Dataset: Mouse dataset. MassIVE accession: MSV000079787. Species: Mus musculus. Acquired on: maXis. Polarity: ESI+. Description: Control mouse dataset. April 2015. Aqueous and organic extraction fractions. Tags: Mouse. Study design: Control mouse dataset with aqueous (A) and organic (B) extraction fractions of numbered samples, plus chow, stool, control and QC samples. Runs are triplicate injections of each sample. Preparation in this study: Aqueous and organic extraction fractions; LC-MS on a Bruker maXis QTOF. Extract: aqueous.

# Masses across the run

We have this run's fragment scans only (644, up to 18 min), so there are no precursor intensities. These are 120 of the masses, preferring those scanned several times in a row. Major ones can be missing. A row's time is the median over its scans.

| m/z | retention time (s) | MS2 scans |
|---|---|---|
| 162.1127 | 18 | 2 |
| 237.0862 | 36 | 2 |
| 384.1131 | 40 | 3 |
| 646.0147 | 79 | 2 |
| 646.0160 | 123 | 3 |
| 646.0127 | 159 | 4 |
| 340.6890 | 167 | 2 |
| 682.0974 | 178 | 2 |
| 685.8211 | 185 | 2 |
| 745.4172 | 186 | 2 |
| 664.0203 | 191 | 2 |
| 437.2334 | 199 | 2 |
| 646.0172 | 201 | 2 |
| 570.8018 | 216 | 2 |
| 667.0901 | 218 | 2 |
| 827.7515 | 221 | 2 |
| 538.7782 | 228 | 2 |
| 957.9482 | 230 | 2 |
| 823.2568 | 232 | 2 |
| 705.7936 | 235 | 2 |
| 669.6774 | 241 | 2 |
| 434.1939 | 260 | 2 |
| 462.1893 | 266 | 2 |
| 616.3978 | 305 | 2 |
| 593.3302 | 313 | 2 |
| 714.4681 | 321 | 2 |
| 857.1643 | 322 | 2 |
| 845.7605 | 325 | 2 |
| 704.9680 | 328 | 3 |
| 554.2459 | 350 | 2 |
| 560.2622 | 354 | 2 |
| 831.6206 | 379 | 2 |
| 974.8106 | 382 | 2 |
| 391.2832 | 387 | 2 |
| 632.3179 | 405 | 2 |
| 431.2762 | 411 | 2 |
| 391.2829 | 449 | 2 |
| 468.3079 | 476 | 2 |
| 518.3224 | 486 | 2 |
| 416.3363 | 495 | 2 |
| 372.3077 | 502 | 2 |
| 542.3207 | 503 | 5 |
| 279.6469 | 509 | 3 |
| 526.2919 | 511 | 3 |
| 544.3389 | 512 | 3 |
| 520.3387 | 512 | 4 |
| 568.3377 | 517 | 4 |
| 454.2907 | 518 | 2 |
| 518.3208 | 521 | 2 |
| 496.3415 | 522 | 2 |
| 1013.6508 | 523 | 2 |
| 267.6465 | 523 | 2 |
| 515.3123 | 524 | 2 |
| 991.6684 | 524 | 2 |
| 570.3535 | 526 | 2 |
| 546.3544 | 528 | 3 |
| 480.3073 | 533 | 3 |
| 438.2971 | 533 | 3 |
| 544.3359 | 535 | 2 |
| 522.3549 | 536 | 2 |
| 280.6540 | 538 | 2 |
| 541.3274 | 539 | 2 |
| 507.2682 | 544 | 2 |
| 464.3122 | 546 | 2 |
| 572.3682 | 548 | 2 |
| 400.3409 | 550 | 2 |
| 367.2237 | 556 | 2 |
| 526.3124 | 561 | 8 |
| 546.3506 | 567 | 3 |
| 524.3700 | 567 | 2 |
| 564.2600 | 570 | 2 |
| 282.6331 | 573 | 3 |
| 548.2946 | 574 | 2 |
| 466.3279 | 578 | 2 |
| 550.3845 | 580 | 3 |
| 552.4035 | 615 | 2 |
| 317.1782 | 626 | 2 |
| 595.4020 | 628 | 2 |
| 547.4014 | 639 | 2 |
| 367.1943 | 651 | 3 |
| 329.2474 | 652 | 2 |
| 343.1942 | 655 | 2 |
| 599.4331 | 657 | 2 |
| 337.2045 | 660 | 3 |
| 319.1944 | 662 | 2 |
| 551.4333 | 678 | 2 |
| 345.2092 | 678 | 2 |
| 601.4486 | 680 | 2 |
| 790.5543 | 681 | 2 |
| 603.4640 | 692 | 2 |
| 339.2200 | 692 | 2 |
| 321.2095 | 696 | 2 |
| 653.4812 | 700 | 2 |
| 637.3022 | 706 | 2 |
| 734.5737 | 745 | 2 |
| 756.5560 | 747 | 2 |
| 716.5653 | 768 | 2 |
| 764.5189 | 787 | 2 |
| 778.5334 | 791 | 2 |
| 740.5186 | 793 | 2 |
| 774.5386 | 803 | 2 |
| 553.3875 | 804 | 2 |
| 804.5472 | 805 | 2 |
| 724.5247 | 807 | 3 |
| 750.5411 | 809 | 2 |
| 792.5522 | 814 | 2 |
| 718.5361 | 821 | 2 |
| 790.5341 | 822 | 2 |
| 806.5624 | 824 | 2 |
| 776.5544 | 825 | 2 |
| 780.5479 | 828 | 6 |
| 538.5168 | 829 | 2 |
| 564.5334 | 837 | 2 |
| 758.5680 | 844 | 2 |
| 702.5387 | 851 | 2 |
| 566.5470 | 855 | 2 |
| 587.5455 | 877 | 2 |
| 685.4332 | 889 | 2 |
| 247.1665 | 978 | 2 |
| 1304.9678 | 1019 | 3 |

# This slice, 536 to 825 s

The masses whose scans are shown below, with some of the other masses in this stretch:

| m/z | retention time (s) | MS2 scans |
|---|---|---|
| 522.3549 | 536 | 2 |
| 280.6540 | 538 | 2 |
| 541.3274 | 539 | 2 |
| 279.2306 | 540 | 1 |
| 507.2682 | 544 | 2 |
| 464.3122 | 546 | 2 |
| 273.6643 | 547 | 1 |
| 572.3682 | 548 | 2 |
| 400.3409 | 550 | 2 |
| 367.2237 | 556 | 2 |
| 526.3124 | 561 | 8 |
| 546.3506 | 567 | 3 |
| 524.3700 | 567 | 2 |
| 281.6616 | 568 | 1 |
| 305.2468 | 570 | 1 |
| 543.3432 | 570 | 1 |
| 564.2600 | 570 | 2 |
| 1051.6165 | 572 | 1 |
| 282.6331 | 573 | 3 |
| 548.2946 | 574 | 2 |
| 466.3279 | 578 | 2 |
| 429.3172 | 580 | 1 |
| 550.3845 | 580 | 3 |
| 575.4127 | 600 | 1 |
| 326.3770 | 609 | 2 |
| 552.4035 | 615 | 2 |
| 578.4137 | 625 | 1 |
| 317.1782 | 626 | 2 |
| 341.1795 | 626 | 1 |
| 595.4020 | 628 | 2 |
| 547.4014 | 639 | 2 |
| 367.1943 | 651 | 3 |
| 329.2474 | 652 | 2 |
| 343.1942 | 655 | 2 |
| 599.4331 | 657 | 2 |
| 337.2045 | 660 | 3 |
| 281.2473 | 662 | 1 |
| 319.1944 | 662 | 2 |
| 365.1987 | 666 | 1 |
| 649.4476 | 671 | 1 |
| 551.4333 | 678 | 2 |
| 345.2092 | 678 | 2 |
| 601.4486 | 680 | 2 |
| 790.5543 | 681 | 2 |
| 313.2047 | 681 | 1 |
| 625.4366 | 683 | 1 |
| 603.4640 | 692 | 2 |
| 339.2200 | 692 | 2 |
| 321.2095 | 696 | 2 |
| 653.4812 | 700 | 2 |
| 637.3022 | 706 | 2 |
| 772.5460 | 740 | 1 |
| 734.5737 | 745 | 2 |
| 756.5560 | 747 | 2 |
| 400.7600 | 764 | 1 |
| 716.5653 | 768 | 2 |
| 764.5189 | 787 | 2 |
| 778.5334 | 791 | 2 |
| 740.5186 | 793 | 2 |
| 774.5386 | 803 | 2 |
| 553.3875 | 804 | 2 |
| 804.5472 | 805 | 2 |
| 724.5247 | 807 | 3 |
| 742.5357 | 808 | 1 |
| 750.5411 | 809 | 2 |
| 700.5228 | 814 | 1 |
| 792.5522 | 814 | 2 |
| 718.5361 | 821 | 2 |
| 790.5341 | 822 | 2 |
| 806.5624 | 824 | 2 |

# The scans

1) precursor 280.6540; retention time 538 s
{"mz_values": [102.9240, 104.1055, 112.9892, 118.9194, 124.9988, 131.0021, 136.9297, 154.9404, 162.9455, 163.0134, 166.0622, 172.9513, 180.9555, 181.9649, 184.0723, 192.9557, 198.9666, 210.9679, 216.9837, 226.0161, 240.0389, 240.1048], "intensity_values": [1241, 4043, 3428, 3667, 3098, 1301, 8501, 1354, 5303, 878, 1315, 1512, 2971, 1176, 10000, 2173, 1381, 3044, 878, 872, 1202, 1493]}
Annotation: Likely inorganic or metal-containing ion.

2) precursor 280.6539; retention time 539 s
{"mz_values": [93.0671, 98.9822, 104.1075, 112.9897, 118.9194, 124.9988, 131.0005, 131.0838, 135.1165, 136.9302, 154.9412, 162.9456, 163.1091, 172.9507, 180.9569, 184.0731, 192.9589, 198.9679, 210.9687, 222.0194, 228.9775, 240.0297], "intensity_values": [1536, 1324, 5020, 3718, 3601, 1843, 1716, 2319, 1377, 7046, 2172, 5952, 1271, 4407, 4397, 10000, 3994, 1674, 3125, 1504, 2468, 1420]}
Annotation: Likely inorganic or metal-containing ion.

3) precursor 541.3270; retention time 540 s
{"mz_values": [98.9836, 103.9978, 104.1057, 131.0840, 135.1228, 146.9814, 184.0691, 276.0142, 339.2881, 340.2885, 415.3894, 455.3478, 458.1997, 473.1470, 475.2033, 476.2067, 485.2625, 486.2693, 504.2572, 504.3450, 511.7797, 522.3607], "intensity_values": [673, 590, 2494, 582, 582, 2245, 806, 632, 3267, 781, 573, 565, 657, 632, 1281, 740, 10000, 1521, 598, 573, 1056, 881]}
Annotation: Losses from the precursor: C4H8 to 485.2625. Low-mass fragments fit 104.1057 C5H14NO+. Often a marker: 104.1057 (choline); isomers are possible.

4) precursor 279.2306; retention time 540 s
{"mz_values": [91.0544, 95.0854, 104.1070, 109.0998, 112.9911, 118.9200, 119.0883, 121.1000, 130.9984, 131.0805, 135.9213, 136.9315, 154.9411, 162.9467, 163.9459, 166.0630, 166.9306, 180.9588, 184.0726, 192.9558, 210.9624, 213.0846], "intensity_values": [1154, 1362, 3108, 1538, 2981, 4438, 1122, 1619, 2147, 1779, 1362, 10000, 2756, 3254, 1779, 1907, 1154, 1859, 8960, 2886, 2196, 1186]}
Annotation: Low-mass fragments fit 95.0854 C7H11+, 91.0544 C7H7+.

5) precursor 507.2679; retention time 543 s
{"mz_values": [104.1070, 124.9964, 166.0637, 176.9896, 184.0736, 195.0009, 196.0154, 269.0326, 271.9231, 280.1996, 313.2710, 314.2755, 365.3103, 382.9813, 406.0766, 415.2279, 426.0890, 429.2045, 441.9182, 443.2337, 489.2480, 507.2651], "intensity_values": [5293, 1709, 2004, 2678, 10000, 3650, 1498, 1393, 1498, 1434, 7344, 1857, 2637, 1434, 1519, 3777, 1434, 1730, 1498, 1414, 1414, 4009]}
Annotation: Low-mass fragments fit 104.1070 C5H14NO+. Often a marker: 104.1070 (choline); isomers are possible.

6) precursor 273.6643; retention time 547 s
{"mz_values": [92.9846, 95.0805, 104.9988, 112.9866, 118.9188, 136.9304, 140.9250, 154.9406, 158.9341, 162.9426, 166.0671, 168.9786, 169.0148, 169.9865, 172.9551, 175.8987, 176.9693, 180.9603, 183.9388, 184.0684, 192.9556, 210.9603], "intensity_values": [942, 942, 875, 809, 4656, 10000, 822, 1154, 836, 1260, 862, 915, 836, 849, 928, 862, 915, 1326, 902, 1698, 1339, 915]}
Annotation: Likely inorganic or metal-containing ion. This scan alone may not settle the call.

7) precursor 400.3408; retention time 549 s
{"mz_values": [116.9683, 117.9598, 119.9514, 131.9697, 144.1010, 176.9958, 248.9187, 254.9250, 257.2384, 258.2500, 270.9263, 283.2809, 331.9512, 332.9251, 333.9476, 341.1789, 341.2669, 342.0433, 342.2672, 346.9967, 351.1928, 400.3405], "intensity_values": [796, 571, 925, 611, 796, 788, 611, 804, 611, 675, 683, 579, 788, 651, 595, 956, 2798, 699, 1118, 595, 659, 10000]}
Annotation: Ion formula C23H46NO4+; adduct and structure open.

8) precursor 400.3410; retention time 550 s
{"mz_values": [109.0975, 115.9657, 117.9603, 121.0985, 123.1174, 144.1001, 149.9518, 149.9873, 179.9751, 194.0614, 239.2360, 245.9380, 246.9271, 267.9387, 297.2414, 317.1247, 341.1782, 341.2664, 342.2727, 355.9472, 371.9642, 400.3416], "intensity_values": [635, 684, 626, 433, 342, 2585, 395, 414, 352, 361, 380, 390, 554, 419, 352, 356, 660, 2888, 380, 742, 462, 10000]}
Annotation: Ion formula C23H46NO4+; adduct and structure open.

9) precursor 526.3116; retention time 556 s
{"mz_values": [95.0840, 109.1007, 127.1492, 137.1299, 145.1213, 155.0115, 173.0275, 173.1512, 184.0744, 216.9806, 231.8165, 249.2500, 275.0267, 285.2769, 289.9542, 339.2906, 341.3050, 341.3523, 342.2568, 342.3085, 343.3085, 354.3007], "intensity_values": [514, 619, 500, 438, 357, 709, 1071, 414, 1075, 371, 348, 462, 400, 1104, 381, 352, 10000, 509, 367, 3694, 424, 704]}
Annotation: Tentatively the lipid LPS 18:0 (C24H48NO9P, [M+H]+).
Fragment ions: 354.3007 = C21H40NO3+ (C3H9O6P lost); 341.3050 = C21H41O3+ (C3H8NO6P lost); 285.2769 = C18H37O2+; 109.1007 = C8H13+; 95.0840 = C7H11+

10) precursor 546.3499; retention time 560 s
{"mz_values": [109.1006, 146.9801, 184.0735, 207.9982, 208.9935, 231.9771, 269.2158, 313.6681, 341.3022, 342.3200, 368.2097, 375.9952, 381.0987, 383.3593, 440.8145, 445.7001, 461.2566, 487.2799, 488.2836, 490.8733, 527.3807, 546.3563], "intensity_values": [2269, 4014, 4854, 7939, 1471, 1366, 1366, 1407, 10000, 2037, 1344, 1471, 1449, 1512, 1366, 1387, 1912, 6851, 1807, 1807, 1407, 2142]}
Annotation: Tentatively the lipid LPC 18:0 or its isomer PC O-18:0 (C26H54NO7P, [M+Na]+).

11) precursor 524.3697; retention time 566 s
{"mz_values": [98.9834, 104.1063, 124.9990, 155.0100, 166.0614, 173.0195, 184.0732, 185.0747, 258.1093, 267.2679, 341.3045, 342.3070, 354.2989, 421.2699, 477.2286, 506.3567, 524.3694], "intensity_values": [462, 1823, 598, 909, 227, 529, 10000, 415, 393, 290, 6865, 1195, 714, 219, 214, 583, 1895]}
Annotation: Appears at about the same time as scan 10, and together they fit one molecule, C26H54NO7P, as [M+Na]+ there and [M+H]+ here. Fragments are those of a lysophosphatidylcholine. Mass fits LPC 18:0, C26H54NO7P, as [M+H]+.
Fragment ions: 524.3694 = C26H55NO7P+ (precursor); 506.3567 = C26H53NO6P+ (H2O lost); 354.2989 = C21H40NO3+; 341.3045 = C21H41O3+ (C5H14NO4P lost); 184.0732 = C5H15NO4P+; 173.0195 = C3H10O6P+; 155.0100 = C3H8O5P+; 124.9990 = C2H6O4P+; 104.1063 = C5H14NO+; 98.9834 = H4O4P+

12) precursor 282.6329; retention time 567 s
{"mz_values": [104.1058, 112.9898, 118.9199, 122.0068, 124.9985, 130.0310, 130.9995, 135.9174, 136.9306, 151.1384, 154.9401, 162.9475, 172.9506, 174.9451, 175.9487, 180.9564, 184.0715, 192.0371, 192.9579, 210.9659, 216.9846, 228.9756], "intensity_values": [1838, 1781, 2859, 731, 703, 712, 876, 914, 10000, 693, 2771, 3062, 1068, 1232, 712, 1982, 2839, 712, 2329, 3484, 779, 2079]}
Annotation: Likely inorganic or metal-containing ion.

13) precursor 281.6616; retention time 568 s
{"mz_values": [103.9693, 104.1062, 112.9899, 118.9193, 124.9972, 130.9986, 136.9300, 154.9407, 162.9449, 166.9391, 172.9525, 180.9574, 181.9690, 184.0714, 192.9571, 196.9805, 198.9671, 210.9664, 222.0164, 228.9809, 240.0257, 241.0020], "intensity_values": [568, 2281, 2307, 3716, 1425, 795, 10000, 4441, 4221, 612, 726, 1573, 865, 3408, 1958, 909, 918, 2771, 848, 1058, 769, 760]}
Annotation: Likely inorganic or metal-containing ion.

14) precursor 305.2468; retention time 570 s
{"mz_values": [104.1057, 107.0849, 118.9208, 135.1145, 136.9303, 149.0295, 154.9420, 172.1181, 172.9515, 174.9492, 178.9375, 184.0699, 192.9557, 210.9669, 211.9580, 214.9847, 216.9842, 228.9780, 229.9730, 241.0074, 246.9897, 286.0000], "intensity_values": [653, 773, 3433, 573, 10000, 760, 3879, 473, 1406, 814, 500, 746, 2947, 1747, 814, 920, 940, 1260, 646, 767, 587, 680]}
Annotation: Ion formula probably C20H33O2+. Some main peaks are unassigned, so the spectrum may be mixed.

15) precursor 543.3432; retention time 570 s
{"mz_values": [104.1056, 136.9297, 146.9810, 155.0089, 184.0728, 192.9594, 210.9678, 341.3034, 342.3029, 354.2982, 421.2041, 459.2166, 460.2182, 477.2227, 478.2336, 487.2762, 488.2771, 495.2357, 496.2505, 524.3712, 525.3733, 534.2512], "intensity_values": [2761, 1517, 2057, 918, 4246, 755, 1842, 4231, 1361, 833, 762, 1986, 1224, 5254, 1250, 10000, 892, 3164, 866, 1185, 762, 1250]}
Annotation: Ion formula probably C24H52N2O9P+. This ion alone may not settle the call.
Fragment ions: 487.2762 = C20H44N2O9P+ (C4H8 lost); 354.2982 = C21H40NO3+; 341.3034 = C21H41O3+; 184.0728 = C5H15NO4P+; 104.1056 = C5H14NO+

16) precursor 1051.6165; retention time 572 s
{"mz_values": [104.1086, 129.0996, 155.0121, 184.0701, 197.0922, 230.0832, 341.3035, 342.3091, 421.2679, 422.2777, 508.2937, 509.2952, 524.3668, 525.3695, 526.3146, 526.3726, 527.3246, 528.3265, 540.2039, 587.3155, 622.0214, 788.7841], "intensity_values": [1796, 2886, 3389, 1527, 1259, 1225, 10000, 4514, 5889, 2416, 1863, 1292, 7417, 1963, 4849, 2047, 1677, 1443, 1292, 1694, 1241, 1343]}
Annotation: Ion formula probably C48H97N2O18P2+. This scan alone may not settle the call.
Fragment ions: 341.3035 = C21H41O3+

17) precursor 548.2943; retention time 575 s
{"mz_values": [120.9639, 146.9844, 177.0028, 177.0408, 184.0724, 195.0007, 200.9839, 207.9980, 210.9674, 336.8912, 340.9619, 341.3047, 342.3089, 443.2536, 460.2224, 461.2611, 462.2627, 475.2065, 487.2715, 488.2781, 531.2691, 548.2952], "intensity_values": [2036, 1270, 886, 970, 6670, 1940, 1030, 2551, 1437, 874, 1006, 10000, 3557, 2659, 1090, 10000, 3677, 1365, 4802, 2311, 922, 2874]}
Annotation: Tentatively the lipid LPS 18:0 (C24H48NO9P, [M+Na]+).
Fragment ions: 548.2952 = C24H48NNaO9P+ (precursor); 531.2691 = C24H45NaO9P+ (NH3 lost); 475.2065 = C20H37NaO9P+ (C4H11N lost); 341.3047 = C21H41O3+; 207.9980 = C3H8NNaO6P+; 146.9844 = C4H4O4P+

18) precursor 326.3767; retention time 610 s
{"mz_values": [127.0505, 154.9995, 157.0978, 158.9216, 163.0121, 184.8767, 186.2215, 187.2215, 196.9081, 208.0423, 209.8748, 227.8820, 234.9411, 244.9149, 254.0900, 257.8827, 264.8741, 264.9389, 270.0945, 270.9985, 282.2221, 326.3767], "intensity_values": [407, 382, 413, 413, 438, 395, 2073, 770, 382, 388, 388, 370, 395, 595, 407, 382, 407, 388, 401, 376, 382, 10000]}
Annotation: Ion formula probably C22H48N+.

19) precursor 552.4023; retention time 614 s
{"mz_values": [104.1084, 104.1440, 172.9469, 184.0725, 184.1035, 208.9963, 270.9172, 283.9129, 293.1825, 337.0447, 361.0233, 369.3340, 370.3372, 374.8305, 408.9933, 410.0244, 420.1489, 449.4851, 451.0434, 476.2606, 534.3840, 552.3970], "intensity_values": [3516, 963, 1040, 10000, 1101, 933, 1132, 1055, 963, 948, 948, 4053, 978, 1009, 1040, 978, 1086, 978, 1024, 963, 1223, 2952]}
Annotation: Probably LPC 20:0, C28H58NO7P, as [M+H]+.
Fragment ions: 552.3970 = C28H59NO7P+ (precursor); 369.3340 = C23H45O3+ (C5H14NO4P lost); 184.0725 = C5H15NO4P+

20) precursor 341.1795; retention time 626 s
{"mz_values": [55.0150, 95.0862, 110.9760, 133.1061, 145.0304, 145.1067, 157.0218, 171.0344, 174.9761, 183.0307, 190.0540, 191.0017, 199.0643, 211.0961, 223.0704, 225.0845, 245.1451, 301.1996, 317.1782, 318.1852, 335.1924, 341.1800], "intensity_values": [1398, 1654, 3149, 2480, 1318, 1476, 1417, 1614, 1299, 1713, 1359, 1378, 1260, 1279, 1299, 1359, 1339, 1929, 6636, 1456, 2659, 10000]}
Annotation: Low-mass fragments fit 145.1067 C5H13N4O+, 95.0862 C7H11+.

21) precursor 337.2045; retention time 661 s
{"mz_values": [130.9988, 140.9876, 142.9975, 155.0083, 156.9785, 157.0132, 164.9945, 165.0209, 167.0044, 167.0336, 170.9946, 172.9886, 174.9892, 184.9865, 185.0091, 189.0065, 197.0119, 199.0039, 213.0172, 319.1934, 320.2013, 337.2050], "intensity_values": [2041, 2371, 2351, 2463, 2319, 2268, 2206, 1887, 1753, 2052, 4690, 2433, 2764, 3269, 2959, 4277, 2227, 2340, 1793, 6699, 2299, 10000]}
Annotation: Losses from the precursor: H2O to 319.1934.

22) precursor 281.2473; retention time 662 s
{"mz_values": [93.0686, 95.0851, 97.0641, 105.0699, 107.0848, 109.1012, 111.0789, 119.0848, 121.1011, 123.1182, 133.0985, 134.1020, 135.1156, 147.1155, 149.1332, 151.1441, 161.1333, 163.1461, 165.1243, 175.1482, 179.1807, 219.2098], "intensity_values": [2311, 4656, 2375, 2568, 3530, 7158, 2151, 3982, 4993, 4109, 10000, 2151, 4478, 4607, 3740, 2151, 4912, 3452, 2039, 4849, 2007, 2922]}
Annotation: Ion formula C18H33O2+; adduct and structure open. This scan alone may not settle the call.

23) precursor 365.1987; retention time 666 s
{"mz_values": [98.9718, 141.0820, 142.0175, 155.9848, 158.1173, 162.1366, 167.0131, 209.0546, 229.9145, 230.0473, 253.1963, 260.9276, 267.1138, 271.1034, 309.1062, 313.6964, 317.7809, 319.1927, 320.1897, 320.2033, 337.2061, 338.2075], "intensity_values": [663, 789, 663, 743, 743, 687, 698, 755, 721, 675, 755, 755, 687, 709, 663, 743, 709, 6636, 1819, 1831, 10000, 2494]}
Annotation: Ranked ion formulas (unconfirmed): C18H29N4O2S+, score 0.13. Losses from the precursor: CH2O2 to 319.1927.

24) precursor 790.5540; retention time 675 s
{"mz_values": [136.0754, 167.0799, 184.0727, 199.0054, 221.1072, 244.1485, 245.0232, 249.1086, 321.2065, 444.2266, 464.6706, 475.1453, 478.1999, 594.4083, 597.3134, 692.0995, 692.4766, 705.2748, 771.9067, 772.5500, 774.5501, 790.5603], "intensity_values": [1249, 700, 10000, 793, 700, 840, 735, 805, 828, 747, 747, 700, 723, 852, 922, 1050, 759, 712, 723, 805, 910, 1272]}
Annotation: Tentatively the lipid PC 34:2;O2 (C42H81NO10P, [M]+).
Fragment ions: 790.5603 = C42H81NO10P+ (precursor); 772.5500 = C42H79NO9P+ (H2O lost); 594.4083 = C30H61NO8P+ (C12H20O2 lost); 321.2065 = C19H29O4+; 184.0727 = C5H15NO4P+; 136.0754 = C8H10NO+

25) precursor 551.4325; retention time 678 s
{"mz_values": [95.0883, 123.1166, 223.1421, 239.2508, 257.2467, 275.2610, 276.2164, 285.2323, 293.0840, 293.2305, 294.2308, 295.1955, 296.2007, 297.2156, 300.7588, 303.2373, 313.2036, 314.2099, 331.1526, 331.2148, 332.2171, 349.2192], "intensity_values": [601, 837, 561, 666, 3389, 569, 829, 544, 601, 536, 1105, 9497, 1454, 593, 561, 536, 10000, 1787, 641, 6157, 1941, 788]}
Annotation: Low-mass fragments fit 123.1166 C9H15+.

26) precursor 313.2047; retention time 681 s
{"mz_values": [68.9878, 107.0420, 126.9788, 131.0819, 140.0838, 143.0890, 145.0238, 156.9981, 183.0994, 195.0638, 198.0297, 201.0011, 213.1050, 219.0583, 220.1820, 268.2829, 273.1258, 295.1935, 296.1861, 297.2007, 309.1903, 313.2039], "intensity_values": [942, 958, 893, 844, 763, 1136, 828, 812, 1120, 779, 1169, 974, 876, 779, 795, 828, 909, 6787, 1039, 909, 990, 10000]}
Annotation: Ranked ion formulas (unconfirmed): C16H30N2O2P+, score 0.10. Losses from the precursor: H2O to 295.1935.

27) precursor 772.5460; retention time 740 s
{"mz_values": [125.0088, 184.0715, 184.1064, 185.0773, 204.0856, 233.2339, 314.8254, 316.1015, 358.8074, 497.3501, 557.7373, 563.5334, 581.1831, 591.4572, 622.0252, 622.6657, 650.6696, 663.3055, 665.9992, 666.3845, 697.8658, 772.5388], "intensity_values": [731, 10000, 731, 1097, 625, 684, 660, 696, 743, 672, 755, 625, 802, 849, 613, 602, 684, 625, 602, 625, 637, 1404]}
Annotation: Probably PC 34:3;O, C42H78NO9P, as [M+H]+.
Fragment ions: 772.5388 = C42H79NO9P+ (precursor); 591.4572 = C36H63O6+ (C6H16NO3P lost); 204.0856 = C8H14NO5+; 184.0715 = C5H15NO4P+

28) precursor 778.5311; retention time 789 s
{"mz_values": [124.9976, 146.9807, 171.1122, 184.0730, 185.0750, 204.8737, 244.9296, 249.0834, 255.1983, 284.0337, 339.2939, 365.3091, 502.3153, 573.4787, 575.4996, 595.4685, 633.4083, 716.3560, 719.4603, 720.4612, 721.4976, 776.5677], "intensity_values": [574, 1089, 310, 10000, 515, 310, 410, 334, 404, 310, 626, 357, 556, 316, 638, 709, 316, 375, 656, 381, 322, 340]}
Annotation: Ion C44H77NO8P+, likely [M+H]+ of C44H76NO8P; structure open.
Fragment ions: 719.4603 = C41H68O8P+ (C3H9N lost); 575.4996 = C37H67O4+; 184.0730 = C5H15NO4P+

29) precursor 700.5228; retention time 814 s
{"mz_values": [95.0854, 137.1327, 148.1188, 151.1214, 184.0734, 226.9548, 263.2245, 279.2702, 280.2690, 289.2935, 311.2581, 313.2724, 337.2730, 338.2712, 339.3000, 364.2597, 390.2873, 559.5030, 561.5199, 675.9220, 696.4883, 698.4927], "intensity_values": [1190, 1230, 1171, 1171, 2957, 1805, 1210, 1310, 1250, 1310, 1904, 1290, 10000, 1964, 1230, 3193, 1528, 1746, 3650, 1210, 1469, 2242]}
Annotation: Ion formula probably C39H75NO7P+. Class: Glycerophospholipids.
Fragment ions: 561.5199 = C37H69O3+ (C2H6NO4P lost); 559.5030 = C37H67O3+ (C2H8NO4P lost); 337.2730 = C21H37O3+; 313.2724 = C19H37O3+; 311.2581 = C19H35O3+; 263.2245 = C17H29NO+•; 184.0734 = C5H15NO4P+; 137.1327 = C10H17+; 95.0854 = C7H11+

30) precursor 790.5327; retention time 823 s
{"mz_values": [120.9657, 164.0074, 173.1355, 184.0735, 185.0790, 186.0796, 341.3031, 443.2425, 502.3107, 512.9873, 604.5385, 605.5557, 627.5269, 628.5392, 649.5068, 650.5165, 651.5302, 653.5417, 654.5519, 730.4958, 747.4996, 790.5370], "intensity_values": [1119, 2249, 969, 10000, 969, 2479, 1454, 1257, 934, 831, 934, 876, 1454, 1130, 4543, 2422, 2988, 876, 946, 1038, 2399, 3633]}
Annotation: Ion formula probably C43H78NNaO8P+. Class: Glycerophospholipids.
Fragment ions: 790.5370 = C43H78NNaO8P+ (precursor); 650.5165 = C42H68NO4+; 341.3031 = C21H41O3+; 164.0074 = C2H8NNaO4P+

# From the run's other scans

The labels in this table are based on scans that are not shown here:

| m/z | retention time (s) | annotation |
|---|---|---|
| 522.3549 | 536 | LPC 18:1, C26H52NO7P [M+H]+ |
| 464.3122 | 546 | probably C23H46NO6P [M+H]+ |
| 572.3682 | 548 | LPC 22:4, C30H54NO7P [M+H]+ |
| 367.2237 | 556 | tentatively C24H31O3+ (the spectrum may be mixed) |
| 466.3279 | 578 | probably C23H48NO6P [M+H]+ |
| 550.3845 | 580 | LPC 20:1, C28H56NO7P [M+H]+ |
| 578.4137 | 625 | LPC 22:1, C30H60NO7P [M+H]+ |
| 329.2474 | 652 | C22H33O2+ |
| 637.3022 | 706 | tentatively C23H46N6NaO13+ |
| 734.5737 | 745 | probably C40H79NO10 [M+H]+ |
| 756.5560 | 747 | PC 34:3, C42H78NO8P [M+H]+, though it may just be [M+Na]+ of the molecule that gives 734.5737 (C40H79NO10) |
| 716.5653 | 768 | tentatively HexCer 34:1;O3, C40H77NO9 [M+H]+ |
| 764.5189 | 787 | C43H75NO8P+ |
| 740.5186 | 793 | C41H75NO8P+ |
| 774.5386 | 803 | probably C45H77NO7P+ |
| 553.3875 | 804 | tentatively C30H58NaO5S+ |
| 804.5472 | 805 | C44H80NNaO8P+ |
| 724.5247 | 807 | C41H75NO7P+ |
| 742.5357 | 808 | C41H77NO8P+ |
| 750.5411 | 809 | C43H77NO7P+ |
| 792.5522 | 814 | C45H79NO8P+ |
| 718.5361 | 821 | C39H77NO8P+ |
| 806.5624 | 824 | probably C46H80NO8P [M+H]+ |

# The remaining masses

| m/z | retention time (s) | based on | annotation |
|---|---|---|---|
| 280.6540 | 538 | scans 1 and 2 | probably an inorganic or metal-containing ion |
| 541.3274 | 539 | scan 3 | unlabelled |
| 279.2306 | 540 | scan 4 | unlabelled |
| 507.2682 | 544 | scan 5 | unlabelled |
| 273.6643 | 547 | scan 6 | probably an inorganic or metal-containing ion |
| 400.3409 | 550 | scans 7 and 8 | probably C23H46NO4+ |
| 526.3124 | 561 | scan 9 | tentatively LPS 18:0, C24H48NO9P [M+H]+ |
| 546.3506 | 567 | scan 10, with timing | probably [M+Na]+ of the molecule that gives 524.3700 (LPC 18:0) |
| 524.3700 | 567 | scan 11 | LPC 18:0, C26H54NO7P [M+H]+ |
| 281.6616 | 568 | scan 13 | probably an inorganic or metal-containing ion |
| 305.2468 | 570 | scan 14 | tentatively C20H33O2+ (the spectrum may be mixed) |
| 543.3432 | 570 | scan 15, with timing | probably [M+NH4]+ of the molecule that gives 548.2946 (tentatively LPS 18:0) |
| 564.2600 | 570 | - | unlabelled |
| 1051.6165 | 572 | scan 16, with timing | probably [2M+H]+ of the molecule that gives 548.2946 (tentatively LPS 18:0) |
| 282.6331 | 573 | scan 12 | probably an inorganic or metal-containing ion |
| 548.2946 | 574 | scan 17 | tentatively LPS 18:0, C24H48NO9P [M+Na]+ |
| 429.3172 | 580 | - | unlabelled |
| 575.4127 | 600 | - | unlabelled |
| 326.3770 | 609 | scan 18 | tentatively C22H48N+ |
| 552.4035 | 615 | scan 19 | likely LPC 20:0, C28H58NO7P [M+H]+ |
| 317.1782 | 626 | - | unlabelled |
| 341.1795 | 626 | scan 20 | unlabelled |
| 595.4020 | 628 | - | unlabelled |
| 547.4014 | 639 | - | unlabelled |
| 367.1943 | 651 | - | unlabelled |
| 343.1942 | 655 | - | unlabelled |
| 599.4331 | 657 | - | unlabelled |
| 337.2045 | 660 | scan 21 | unlabelled |
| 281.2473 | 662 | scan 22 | probably C18H33O2+ |
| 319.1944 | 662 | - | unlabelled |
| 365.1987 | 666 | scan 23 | unlabelled |
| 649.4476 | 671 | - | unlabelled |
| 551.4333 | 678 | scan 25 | unlabelled |
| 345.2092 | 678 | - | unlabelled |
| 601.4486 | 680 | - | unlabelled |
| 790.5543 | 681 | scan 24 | tentatively PC 34:2;O2, C42H81NO10P [M]+ |
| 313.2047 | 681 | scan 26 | unlabelled |
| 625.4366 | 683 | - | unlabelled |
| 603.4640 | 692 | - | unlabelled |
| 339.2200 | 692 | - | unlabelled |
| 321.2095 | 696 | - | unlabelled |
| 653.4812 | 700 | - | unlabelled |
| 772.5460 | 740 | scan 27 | likely PC 34:3;O, C42H78NO9P [M+H]+ |
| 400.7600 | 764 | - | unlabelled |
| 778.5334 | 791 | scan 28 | probably C44H76NO8P [M+H]+ |
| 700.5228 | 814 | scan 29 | tentatively C39H75NO7P+ |
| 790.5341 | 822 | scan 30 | tentatively C43H78NNaO8P+ |

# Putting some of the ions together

- At 567 s, 2 masses probably come from one molecule, LPC 18:0 (C26H54NO7P): 524.3700 [M+H]+ and 546.3506 [M+Na]+.
- At 574 s, 3 masses probably come from one molecule, tentatively LPS 18:0 (C24H48NO9P): 548.2946 [M+Na]+, 543.3432 [M+NH4]+ and 1051.6165 [2M+H]+.